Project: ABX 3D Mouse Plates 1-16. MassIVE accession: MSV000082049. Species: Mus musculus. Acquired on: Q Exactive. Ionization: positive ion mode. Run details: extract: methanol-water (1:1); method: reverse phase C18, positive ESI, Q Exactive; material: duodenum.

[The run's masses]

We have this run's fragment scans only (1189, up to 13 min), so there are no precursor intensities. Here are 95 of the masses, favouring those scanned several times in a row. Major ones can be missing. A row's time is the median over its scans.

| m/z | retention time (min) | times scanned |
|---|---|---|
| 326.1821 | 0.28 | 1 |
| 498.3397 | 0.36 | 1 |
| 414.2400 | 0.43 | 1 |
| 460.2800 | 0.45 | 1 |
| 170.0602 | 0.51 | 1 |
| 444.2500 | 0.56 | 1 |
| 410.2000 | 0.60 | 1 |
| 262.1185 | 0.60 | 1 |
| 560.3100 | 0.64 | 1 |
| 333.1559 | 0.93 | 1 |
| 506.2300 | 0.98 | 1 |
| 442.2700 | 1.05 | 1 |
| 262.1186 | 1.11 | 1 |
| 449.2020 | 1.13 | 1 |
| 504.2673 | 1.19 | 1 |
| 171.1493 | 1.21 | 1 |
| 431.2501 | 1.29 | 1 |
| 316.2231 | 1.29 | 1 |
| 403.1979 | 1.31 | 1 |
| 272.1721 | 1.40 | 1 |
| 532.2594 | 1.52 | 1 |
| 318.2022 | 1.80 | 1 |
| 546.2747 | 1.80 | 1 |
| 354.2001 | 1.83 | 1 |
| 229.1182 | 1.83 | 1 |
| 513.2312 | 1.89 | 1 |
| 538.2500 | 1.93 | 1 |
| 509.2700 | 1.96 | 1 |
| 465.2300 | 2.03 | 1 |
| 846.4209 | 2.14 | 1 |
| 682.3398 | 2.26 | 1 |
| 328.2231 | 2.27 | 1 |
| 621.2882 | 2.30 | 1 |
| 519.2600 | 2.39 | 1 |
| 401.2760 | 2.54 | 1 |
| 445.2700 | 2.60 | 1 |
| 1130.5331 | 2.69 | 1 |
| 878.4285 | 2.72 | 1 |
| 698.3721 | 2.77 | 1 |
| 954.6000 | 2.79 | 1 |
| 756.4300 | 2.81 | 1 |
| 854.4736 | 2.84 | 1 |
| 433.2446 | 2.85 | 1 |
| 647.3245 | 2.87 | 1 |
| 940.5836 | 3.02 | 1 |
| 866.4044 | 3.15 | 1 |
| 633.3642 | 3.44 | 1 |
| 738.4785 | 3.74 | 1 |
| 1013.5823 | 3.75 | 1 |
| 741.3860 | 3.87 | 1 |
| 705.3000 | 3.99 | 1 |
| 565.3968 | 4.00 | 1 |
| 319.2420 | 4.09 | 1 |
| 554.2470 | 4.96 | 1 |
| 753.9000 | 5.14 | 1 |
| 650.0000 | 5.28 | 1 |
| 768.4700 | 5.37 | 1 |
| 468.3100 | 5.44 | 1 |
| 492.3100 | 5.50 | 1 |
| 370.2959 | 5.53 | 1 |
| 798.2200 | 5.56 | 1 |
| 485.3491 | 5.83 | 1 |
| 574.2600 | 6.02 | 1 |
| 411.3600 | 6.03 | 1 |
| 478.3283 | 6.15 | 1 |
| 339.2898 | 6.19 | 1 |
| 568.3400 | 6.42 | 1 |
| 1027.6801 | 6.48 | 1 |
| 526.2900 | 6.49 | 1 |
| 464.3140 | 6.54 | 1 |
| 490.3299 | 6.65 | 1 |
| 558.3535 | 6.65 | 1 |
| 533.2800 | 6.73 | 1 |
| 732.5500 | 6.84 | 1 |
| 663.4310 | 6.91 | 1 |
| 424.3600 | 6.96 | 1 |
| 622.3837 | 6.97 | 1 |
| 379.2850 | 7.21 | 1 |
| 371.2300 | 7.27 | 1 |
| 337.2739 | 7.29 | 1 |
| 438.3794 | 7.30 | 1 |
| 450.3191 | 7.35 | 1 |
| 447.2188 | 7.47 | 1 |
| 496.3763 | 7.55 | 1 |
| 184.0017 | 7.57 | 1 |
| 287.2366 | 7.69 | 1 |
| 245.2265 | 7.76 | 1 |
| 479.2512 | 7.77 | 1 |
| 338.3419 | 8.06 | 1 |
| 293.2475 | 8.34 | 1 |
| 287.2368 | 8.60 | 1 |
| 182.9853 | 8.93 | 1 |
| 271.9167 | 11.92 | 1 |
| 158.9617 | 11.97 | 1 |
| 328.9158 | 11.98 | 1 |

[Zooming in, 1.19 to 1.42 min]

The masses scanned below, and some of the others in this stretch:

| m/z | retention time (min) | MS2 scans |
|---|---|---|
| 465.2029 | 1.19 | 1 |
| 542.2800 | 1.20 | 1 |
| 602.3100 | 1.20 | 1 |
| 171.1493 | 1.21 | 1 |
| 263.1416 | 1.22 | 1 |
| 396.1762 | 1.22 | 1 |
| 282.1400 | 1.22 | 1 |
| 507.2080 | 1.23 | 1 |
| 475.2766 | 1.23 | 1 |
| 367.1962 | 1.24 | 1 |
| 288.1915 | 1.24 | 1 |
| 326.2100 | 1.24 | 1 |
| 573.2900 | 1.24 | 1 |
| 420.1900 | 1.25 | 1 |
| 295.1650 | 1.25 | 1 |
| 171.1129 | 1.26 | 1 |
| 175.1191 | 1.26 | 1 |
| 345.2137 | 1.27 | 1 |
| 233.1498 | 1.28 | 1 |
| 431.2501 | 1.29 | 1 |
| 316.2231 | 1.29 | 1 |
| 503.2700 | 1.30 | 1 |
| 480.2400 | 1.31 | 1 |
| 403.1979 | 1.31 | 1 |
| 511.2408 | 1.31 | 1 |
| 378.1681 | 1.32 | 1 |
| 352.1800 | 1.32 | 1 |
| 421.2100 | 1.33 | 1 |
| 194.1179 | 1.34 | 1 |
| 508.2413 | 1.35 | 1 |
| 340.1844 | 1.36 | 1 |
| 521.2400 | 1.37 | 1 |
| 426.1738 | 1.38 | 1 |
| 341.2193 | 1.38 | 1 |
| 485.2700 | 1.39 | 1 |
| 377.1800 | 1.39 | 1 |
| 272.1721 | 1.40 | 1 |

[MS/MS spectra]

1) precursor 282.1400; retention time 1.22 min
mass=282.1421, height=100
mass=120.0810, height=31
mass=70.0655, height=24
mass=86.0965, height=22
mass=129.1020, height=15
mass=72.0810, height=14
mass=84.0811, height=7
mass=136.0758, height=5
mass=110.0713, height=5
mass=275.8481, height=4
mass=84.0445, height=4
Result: Low-mass fragments fit 110.0713 C5H8N3+, 72.0810 C4H10N+, 70.0655 C4H8N+. Often a marker: 110.0713 (histidine immonium), 70.0655 (proline immonium); isomers are possible. No confident formula. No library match.

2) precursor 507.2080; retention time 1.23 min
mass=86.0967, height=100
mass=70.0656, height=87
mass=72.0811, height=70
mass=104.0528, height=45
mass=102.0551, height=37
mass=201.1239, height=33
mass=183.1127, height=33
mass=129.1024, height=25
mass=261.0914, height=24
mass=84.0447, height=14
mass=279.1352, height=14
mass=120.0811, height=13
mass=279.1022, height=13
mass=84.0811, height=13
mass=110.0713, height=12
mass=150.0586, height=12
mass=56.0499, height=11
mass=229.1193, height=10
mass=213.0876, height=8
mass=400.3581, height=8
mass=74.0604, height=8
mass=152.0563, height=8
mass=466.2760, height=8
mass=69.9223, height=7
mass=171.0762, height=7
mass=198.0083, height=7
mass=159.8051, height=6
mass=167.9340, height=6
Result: Low-mass fragments fit 171.0762 C7H11N2O3+, 120.0811 C8H10N+, 110.0713 C5H8N3+, 102.0551 C4H8NO2+, 86.0967 C5H12N+, 84.0811 C5H10N+, 84.0447 C4H6NO+, 74.0604 C3H8NO+, 72.0811 C4H10N+, 70.0656 C4H8N+, 56.0499 C3H6N+. Often a marker: 86.0967 (leucine or isoleucine immonium), 70.0656 (proline immonium); isomers are possible. No confident formula. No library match.

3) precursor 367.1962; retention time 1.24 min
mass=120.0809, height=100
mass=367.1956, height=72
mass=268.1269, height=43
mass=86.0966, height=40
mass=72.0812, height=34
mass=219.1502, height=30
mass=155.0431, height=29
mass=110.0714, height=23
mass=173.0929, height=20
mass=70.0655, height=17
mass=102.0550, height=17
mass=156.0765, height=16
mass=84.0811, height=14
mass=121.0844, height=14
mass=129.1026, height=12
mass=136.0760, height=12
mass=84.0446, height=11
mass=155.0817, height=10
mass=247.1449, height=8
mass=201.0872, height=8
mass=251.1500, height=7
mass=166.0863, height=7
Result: Ion C15H28N4NaO5+, likely [M+Na]+ of C15H28N4O5; structure open.
Annotated peaks:
  70.0655 = C4H8N+
  72.0812 = C4H10N+
  84.0446 = C4H6NO+
  84.0811 = C5H10N+
  86.0966 = C5H12N+
  102.0550 = C4H8NO2+
  110.0714 = C5H8N3+
  120.0809 = C8H10N+
  136.0760 = C8H10NO+
  155.0431 = C4H8N2NaO3+
  155.0817 = C7H11N2O2+
  156.0765 = C6H10N3O2+
  166.0863 = C9H12NO2+
  173.0929 = C7H13N2O3+
  201.0872 = C8H13N2O4+
  219.1502 = C13H19N2O+
  247.1449 = C14H19N2O2+
  251.1500 = C12H19N4O2+
  268.1269 = C10H19N3NaO4+ (loss of C5H9NO)
  367.1956 = C15H28N4NaO5+ (precursor)

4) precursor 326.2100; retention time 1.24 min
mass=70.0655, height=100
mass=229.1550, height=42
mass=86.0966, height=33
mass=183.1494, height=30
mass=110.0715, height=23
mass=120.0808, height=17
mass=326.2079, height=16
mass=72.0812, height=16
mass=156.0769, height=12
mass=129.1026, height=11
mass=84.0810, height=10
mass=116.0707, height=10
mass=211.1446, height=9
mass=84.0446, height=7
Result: Low-mass fragments fit 120.0808 C8H10N+, 116.0707 C5H10NO2+, 110.0715 C5H8N3+, 86.0966 C5H12N+, 84.0810 C5H10N+, 84.0446 C4H6NO+, 72.0812 C4H10N+, 70.0655 C4H8N+. Often a marker: 120.0808 (phenylalanine immonium), 110.0715 (histidine immonium), 86.0966 (leucine or isoleucine immonium); isomers are possible. No confident formula. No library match.

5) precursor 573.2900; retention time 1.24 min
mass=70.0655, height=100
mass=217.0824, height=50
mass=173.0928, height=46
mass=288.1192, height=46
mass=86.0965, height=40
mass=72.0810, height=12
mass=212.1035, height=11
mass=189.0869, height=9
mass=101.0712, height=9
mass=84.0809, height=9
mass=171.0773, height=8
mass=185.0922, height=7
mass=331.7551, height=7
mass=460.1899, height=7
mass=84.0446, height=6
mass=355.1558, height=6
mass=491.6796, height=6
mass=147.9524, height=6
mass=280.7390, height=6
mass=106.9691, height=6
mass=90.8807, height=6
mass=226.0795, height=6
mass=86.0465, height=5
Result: Ion formula probably C24H41N6O10+.
Annotated peaks:
  70.0655 = C4H8N+
  72.0810 = C4H10N+
  84.0446 = C4H6NO+
  84.0809 = C5H10N+
  86.0965 = C5H12N+
  101.0712 = C4H9N2O+
  171.0773 = C7H11N2O3+
  173.0928 = C7H13N2O3+
  185.0922 = C8H13N2O3+
  189.0869 = C7H13N2O4+
  212.1035 = C9H14N3O3+
  217.0824 = C8H13N2O5+
  288.1192 = C11H18N3O6+

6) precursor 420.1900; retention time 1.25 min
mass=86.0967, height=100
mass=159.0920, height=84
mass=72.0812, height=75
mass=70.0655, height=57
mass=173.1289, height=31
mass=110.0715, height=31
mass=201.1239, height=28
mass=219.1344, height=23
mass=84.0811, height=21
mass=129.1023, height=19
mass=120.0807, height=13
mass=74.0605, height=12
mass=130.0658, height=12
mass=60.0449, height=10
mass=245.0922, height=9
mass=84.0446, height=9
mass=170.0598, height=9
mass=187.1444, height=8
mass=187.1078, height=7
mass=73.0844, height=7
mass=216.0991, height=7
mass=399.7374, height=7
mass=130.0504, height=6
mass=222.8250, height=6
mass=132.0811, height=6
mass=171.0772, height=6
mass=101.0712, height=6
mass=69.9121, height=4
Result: Low-mass fragments fit 173.1289 C8H17N2O2+, 159.0920 C10H11N2+, 132.0811 C9H10N+, 130.0658 C9H8N+, 130.0504 C5H8NO3+, 120.0807 C8H10N+, 110.0715 C5H8N3+, 101.0712 C4H9N2O+, 86.0967 C5H12N+, 84.0811 C5H10N+, 84.0446 C4H6NO+, 74.0605 C3H8NO+, 72.0812 C4H10N+, 70.0655 C4H8N+, 60.0449 C2H6NO+. Often a marker: 159.0920 (tryptophan immonium), 110.0715 (histidine immonium), 86.0967 (leucine or isoleucine immonium); isomers are possible. No confident formula. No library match.

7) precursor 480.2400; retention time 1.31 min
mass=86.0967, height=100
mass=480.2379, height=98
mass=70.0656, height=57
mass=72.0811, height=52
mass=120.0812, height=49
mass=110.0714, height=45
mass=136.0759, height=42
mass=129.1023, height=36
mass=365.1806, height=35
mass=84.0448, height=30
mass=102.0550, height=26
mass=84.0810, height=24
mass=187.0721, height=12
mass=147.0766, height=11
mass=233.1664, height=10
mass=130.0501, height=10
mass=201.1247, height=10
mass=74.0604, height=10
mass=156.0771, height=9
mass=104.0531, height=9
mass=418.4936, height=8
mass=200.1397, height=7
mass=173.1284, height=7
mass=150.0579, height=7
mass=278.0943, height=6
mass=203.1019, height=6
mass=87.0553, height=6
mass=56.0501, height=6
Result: Low-mass fragments fit 156.0771 C6H10N3O2+, 147.0766 C5H11N2O3+, 136.0759 C8H10NO+, 130.0501 C5H8NO3+, 120.0812 C8H10N+, 110.0714 C5H8N3+, 102.0550 C4H8NO2+, 87.0553 C3H7N2O+, 86.0967 C5H12N+, 84.0810 C5H10N+, 84.0448 C4H6NO+, 74.0604 C3H8NO+, 72.0811 C4H10N+, 70.0656 C4H8N+, 56.0501 C3H6N+. Often a marker: 136.0759 (tyrosine immonium), 120.0812 (phenylalanine immonium), 110.0714 (histidine immonium); isomers are possible. No confident formula. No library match.

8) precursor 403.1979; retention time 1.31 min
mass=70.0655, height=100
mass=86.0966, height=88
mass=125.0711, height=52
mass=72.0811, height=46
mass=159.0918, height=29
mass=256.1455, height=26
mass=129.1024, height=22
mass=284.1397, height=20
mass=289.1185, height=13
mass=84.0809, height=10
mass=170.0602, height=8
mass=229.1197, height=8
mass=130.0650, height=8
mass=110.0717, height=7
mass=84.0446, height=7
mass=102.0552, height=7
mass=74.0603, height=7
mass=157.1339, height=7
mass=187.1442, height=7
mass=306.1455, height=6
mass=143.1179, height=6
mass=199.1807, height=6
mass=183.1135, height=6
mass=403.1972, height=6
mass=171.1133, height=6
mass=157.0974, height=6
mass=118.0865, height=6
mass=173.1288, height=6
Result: [M+H]+ of C20H26N4O5; probably CC(O)C(NC(=O)C(Cc1c[nH]c2ccccc12)NC(=O)C1CCCN1)C(=O)O or a near isomer.
Annotated peaks:
  70.0655 = C4H8N+
  72.0811 = C4H10N+
  74.0603 = C3H8NO+
  84.0446 = C4H6NO+
  84.0809 = C5H10N+
  86.0966 = C5H12N+
  102.0552 = C4H8NO2+
  110.0717 = C5H8N3+
  118.0865 = C5H12NO2+
  125.0711 = C6H9N2O+
  130.0650 = C9H8N+
  143.1179 = C7H15N2O+
  157.0974 = C7H13N2O2+
  157.1339 = C8H17N2O+
  159.0918 = C10H11N2+
  170.0602 = C11H8NO+
  171.1133 = C8H15N2O2+
  173.1288 = C8H17N2O2+
  183.1135 = C9H15N2O2+
  187.1442 = C9H19N2O2+
  256.1455 = C15H18N3O+
  284.1397 = C16H18N3O2+
  289.1185 = C15H17N2O4+
  306.1455 = C15H20N3O4+ (loss of C5H7NO)
  403.1972 = C20H27N4O5+ (precursor)

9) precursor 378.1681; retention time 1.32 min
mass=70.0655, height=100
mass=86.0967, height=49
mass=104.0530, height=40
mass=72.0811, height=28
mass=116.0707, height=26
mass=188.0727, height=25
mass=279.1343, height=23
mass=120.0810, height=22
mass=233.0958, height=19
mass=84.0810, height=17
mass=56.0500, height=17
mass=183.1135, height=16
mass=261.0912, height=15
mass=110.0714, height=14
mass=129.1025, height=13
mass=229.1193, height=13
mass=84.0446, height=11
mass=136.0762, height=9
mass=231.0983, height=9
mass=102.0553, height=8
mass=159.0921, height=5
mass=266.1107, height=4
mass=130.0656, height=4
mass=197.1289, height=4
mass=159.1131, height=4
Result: Low-mass fragments fit 159.0921 C10H11N2+, 136.0762 C8H10NO+, 120.0810 C8H10N+, 116.0707 C5H10NO2+, 110.0714 C5H8N3+, 102.0553 C4H8NO2+, 86.0967 C5H12N+, 84.0810 C5H10N+, 84.0446 C4H6NO+, 72.0811 C4H10N+, 70.0655 C4H8N+, 56.0500 C3H6N+. Often a marker: 120.0810 (phenylalanine immonium), 86.0967 (leucine or isoleucine immonium), 84.0810 (lysine or pipecolate immonium); isomers are possible. No confident formula. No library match.

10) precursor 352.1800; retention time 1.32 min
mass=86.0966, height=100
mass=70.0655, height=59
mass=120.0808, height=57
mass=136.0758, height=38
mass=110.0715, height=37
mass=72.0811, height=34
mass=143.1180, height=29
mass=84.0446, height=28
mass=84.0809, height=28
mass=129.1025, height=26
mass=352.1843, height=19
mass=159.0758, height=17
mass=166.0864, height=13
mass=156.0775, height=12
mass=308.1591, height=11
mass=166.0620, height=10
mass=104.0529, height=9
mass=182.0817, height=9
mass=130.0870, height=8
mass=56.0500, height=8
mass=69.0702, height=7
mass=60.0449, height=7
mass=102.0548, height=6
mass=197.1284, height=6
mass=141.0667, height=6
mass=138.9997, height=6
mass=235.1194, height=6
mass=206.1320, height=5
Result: Low-mass fragments fit 143.1180 C7H15N2O+, 136.0758 C8H10NO+, 130.0870 C6H12NO2+, 120.0808 C8H10N+, 110.0715 C5H8N3+, 102.0548 C4H8NO2+, 86.0966 C5H12N+, 84.0809 C5H10N+, 84.0446 C4H6NO+, 72.0811 C4H10N+, 70.0655 C4H8N+, 69.0702 C5H9+, 60.0449 C2H6NO+, 56.0500 C3H6N+. Often a marker: 136.0758 (tyrosine immonium), 120.0808 (phenylalanine immonium), 110.0715 (histidine immonium); isomers are possible. Formula candidates: C16H26N5O2S+, score 0.21. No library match.

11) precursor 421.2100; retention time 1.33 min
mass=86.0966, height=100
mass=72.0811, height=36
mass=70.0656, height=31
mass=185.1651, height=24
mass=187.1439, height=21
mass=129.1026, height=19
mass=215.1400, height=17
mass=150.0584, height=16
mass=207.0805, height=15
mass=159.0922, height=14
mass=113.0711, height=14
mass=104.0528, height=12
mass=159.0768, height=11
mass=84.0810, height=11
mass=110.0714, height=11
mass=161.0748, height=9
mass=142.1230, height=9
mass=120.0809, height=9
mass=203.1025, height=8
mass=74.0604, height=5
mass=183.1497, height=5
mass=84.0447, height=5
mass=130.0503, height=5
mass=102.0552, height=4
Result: Ion formula probably C17H33N4O6S+.
Annotated peaks:
  70.0656 = C4H8N+
  72.0811 = C4H10N+
  74.0604 = C3H8NO+
  84.0447 = C4H6NO+
  84.0810 = C5H10N+
  86.0966 = C5H12N+
  102.0552 = C4H8NO2+
  104.0528 = C4H10NS+
  110.0714 = C5H8N3+
  113.0711 = C5H9N2O+
  120.0809 = C8H10N+
  130.0503 = C5H8NO3+
  142.1230 = C8H16NO+
  150.0584 = C5H12NO2S+
  159.0768 = C6H11N2O3+
  159.0922 = C10H11N2+
  161.0748 = C6H13N2OS+
  183.1497 = C10H19N2O+
  185.1651 = C10H21N2O+
  187.1439 = C9H19N2O2+
  203.1025 = C8H15N2O4+
  215.1400 = C10H19N2O3+

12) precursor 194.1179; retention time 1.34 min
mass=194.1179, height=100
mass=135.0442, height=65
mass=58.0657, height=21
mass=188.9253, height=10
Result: [M]+ of C11H16NO2; best candidate, uncertain: (4-carboxyphenyl)methyl-trimethylazanium, C[N+](C)(C)Cc1ccc(C(=O)O)cc1.
Annotated peaks:
  58.0657 = C3H8N+
  135.0442 = C8H7O2+ (loss of C3H9N)
  194.1179 = C11H16NO2+ (precursor)
Structure candidates for C11H16NO2 [M]+, most likely first:
  (4-carboxyphenyl)methyl-trimethylazanium, C[N+](C)(C)Cc1ccc(C(=O)O)cc1, p=0.57
  (3-carboxyphenyl)methyl-trimethylazanium, C[N+](C)(C)Cc1cccc(C(=O)O)c1, p=0.06
  none of these, p=0.37

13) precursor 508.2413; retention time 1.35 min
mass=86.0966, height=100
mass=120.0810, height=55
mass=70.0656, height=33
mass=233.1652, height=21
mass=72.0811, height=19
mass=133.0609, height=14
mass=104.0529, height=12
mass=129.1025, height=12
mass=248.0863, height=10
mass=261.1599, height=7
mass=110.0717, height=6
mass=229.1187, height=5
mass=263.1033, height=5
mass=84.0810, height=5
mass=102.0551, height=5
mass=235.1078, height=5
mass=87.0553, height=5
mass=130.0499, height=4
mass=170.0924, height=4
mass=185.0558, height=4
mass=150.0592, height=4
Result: Composition C23H34N5O8+; not identified further.
Annotated peaks:
  70.0656 = C4H8N+
  72.0811 = C4H10N+
  84.0810 = C5H10N+
  86.0966 = C5H12N+
  87.0553 = C3H7N2O+
  102.0551 = C4H8NO2+
  110.0717 = C5H8N3+
  120.0810 = C8H10N+
  130.0499 = C5H8NO3+
  133.0609 = C4H9N2O3+
  170.0924 = C7H12N3O2+
  185.0558 = C7H9N2O4+
  229.1187 = C10H17N2O4+
  233.1652 = C14H21N2O+
  235.1078 = C12H15N2O3+
  261.1599 = C15H21N2O2+
  263.1033 = C13H15N2O4+

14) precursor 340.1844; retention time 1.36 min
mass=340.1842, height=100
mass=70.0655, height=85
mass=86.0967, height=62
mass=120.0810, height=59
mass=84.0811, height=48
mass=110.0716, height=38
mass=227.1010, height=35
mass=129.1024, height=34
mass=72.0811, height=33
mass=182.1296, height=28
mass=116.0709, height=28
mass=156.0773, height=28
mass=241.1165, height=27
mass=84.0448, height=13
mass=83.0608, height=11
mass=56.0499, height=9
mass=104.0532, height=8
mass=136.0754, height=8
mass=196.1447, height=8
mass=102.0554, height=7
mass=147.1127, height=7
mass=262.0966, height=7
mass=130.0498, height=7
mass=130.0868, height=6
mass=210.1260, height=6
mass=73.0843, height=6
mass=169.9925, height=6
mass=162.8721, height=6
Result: Ion C14H27N3NaO5+, likely [M+Na]+ of C14H27N3O5; structure open.
Annotated peaks:
  56.0499 = C3H6N+
  70.0655 = C4H8N+
  72.0811 = C4H10N+
  83.0608 = C4H7N2+
  84.0448 = C4H6NO+
  84.0811 = C5H10N+
  86.0967 = C5H12N+
  102.0554 = C4H8NO2+
  110.0716 = C5H8N3+
  116.0709 = C5H10NO2+
  120.0810 = C8H10N+
  130.0498 = C5H8NO3+
  130.0868 = C6H12NO2+
  136.0754 = C8H10NO+
  147.1127 = C6H15N2O2+
  156.0773 = C6H10N3O2+
  182.1296 = C9H16N3O+
  196.1447 = C10H18N3O+
  227.1010 = C8H16N2NaO4+
  241.1165 = C9H18N2NaO4+ (loss of C5H9NO)
  340.1842 = C14H27N3NaO5+ (precursor)

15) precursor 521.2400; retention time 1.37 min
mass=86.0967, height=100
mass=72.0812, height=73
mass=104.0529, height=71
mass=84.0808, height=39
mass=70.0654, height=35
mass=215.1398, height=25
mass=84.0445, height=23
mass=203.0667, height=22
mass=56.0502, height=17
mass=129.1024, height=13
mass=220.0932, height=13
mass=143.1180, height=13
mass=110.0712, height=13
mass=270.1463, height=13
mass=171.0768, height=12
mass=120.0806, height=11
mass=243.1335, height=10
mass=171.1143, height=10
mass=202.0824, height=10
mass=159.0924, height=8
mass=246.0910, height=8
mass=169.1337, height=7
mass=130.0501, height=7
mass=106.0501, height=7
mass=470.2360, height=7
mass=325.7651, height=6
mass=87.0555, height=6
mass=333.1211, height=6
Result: Ion C20H37N6O8S+, likely [M+H]+ of C20H36N6O8S; structure open. A better scan would help confirm this.
Annotated peaks:
  56.0502 = C3H6N+
  70.0654 = C4H8N+
  72.0812 = C4H10N+
  84.0445 = C4H6NO+
  84.0808 = C5H10N+
  86.0967 = C5H12N+
  87.0555 = C3H7N2O+
  104.0529 = C4H10NS+
  106.0501 = C3H8NO3+
  110.0712 = C5H8N3+
  120.0806 = C8H10N+
  130.0501 = C5H8NO3+
  143.1180 = C7H15N2O+
  159.0924 = C10H11N2+
  169.1337 = C9H17N2O+
  171.0768 = C7H11N2O3+
  202.0824 = C7H12N3O4+
  203.0667 = C7H11N2O5+
  215.1398 = C10H19N2O3+
  220.0932 = C7H14N3O5+
  243.1335 = C11H19N2O4+

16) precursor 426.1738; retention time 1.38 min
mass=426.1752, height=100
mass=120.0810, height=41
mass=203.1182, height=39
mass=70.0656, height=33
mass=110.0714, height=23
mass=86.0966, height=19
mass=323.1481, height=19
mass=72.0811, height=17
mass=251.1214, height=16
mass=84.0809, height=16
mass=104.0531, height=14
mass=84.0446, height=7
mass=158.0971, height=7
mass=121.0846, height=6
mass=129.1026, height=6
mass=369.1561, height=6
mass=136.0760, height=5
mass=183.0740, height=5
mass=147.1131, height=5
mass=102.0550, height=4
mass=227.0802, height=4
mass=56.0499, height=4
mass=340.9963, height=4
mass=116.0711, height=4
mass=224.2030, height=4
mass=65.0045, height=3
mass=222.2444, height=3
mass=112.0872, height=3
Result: Ion C19H25N5NaO5+, likely [M+Na]+ of C19H25N5O5; structure open. A better scan would help confirm this.
Annotated peaks:
  56.0499 = C3H6N+
  70.0656 = C4H8N+
  72.0811 = C4H10N+
  84.0446 = C4H6NO+
  84.0809 = C5H10N+
  86.0966 = C5H12N+
  102.0550 = C4H8NO2+
  110.0714 = C5H8N3+
  112.0872 = C5H10N3+
  116.0711 = C5H10NO2+
  120.0810 = C8H10N+
  136.0760 = C8H10NO+
  147.1131 = C6H15N2O2+
  158.0971 = C11H12N+
  183.0740 = C6H12N2NaO3+
  203.1182 = C12H15N2O+
  227.0802 = C11H12N2NaO2+
  323.1481 = C16H20N4NaO2+
  369.1561 = C19H21N4O4+
  426.1752 = C19H25N5NaO5+ (precursor)
Structure candidates for C19H25N5O5 [M+Na]+, most likely first:
  CC(N)C(=O)NC(C)C(=O)NC(Cc1c[nH]c2ccccc12)C(=O)NCC(=O)O (in silico), p=0.17
  none of these, p=0.83

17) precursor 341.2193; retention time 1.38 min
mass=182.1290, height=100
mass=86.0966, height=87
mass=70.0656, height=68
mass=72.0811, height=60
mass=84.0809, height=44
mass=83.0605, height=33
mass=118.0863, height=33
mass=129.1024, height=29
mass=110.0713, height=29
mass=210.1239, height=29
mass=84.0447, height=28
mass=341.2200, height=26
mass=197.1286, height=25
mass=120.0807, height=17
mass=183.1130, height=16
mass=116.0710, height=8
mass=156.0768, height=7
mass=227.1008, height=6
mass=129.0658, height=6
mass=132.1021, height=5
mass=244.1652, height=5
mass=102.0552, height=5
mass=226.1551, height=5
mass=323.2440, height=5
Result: Ion formula probably C16H29N4O4+. Another ion of the same compound would help confirm this.
Annotated peaks:
  70.0656 = C4H8N+
  72.0811 = C4H10N+
  83.0605 = C4H7N2+
  84.0447 = C4H6NO+
  84.0809 = C5H10N+
  86.0966 = C5H12N+
  102.0552 = C4H8NO2+
  110.0713 = C5H8N3+
  116.0710 = C5H10NO2+
  118.0863 = C5H12NO2+
  120.0807 = C8H10N+
  129.0658 = C5H9N2O2+
  132.1021 = C6H14NO2+
  156.0768 = C6H10N3O2+
  182.1290 = C9H16N3O+
  183.1130 = C9H15N2O2+
  197.1286 = C10H17N2O2+
  210.1239 = C10H16N3O2+
  226.1551 = C11H20N3O2+
  244.1652 = C11H22N3O3+ (loss of C5H7NO)
  341.2200 = C16H29N4O4+ (precursor)

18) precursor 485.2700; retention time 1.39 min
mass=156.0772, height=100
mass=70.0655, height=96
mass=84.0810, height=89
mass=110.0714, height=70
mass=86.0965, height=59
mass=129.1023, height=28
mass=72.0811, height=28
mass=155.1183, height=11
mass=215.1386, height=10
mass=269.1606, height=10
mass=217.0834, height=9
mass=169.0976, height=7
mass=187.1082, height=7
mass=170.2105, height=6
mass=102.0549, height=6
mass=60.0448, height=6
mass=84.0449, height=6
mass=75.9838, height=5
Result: Low-mass fragments fit 169.0976 C8H13N2O2+, 156.0772 C6H10N3O2+, 155.1183 C8H15N2O+, 110.0714 C5H8N3+, 102.0549 C4H8NO2+, 86.0965 C5H12N+, 84.0810 C5H10N+, 84.0449 C4H6NO+, 72.0811 C4H10N+, 70.0655 C4H8N+, 60.0448 C2H6NO+. Often a marker: 110.0714 (histidine immonium), 86.0965 (leucine or isoleucine immonium), 84.0810 (lysine or pipecolate immonium); isomers are possible. No confident formula. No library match.

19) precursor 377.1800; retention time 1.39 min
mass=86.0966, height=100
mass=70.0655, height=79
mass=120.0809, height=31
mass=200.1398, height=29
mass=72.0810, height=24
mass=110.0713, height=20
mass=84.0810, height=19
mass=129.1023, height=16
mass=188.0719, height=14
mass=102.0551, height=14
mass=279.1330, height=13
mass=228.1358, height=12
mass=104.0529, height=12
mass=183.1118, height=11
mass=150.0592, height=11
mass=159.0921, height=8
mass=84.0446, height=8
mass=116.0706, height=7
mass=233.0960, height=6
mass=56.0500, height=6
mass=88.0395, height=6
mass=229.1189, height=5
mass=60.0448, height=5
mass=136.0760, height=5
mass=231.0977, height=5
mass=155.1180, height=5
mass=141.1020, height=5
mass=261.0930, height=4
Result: Ion formula probably C16H26N4NaO5+. Another ion of the same compound would help confirm this.
Annotated peaks:
  56.0500 = C3H6N+
  60.0448 = C2H6NO+
  70.0655 = C4H8N+
  72.0810 = C4H10N+
  84.0446 = C4H6NO+
  84.0810 = C5H10N+
  86.0966 = C5H12N+
  88.0395 = C3H6NO2+
  102.0551 = C4H8NO2+
  110.0713 = C5H8N3+
  116.0706 = C5H10NO2+
  120.0809 = C8H10N+
  136.0760 = C8H10NO+
  141.1020 = C7H13N2O+
  155.1180 = C8H15N2O+
  159.0921 = C10H11N2+
  188.0719 = C11H10NO2+
  200.1398 = C9H18N3O2+
  228.1358 = C13H19NNaO+
  229.1189 = C10H17N2O4+
  231.0977 = C9H15N2O5+
  279.1330 = C12H20N2NaO4+ (loss of C4H6N2O)

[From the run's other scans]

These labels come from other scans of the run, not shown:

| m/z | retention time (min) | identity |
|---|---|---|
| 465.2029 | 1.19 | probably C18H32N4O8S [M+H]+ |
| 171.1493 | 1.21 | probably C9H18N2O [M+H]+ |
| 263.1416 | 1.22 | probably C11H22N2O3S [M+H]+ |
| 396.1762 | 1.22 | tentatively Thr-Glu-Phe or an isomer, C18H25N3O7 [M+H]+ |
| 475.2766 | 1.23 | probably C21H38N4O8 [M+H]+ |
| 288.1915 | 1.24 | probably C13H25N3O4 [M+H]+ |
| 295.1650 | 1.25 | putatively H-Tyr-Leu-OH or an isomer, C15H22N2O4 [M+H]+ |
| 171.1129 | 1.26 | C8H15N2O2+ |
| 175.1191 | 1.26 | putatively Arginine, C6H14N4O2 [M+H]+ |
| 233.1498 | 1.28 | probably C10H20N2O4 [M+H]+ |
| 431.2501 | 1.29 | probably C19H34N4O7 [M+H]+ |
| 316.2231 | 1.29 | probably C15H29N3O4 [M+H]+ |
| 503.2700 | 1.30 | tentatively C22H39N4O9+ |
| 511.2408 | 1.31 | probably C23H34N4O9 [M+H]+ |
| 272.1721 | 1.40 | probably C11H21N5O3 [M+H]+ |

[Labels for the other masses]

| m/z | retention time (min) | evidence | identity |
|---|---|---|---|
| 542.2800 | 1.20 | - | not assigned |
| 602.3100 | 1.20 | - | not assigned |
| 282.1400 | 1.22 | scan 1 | not assigned |
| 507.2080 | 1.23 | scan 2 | not assigned |
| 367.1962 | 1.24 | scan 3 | probably C15H28N4O5 [M+Na]+ |
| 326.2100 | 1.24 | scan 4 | not assigned |
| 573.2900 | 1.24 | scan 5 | tentatively C24H41N6O10+ |
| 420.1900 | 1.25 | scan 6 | not assigned |
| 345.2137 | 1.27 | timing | probably [M+H]+ of the molecule that gives 367.1962 (C15H28N4O5) |
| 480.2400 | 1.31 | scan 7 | not assigned |
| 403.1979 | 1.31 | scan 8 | likely CC(O)C(NC(=O)C(Cc1c[nH]c2ccccc12)NC(=O)C1CCCN1)C(=O)O or an isomer, C20H26N4O5 [M+H]+ |
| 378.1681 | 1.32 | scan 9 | not assigned |
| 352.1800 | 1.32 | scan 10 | not assigned |
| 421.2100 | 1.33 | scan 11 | tentatively C17H33N4O6S+ |
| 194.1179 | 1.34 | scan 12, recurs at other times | tentatively (4-carboxyphenyl)methyl-trimethylazanium, C11H16NO2 [M]+, usually a lab contaminant (perhaps background, or a peak's tail) |
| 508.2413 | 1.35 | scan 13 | C23H34N5O8+ |
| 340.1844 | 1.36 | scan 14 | probably C14H27N3O5 [M+Na]+ |
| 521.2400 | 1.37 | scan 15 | probably C20H36N6O8S [M+H]+ |
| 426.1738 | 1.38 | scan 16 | probably C19H25N5O5 [M+Na]+ |
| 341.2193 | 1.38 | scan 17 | tentatively C16H29N4O4+ |
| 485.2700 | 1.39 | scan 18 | not assigned |
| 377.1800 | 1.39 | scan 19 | tentatively C16H26N4NaO5+ |

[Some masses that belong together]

- At 1.24 min, 2 masses probably come from one molecule, C15H28N4O5: 367.1962 [M+Na]+ and 345.2137 [M+H]+.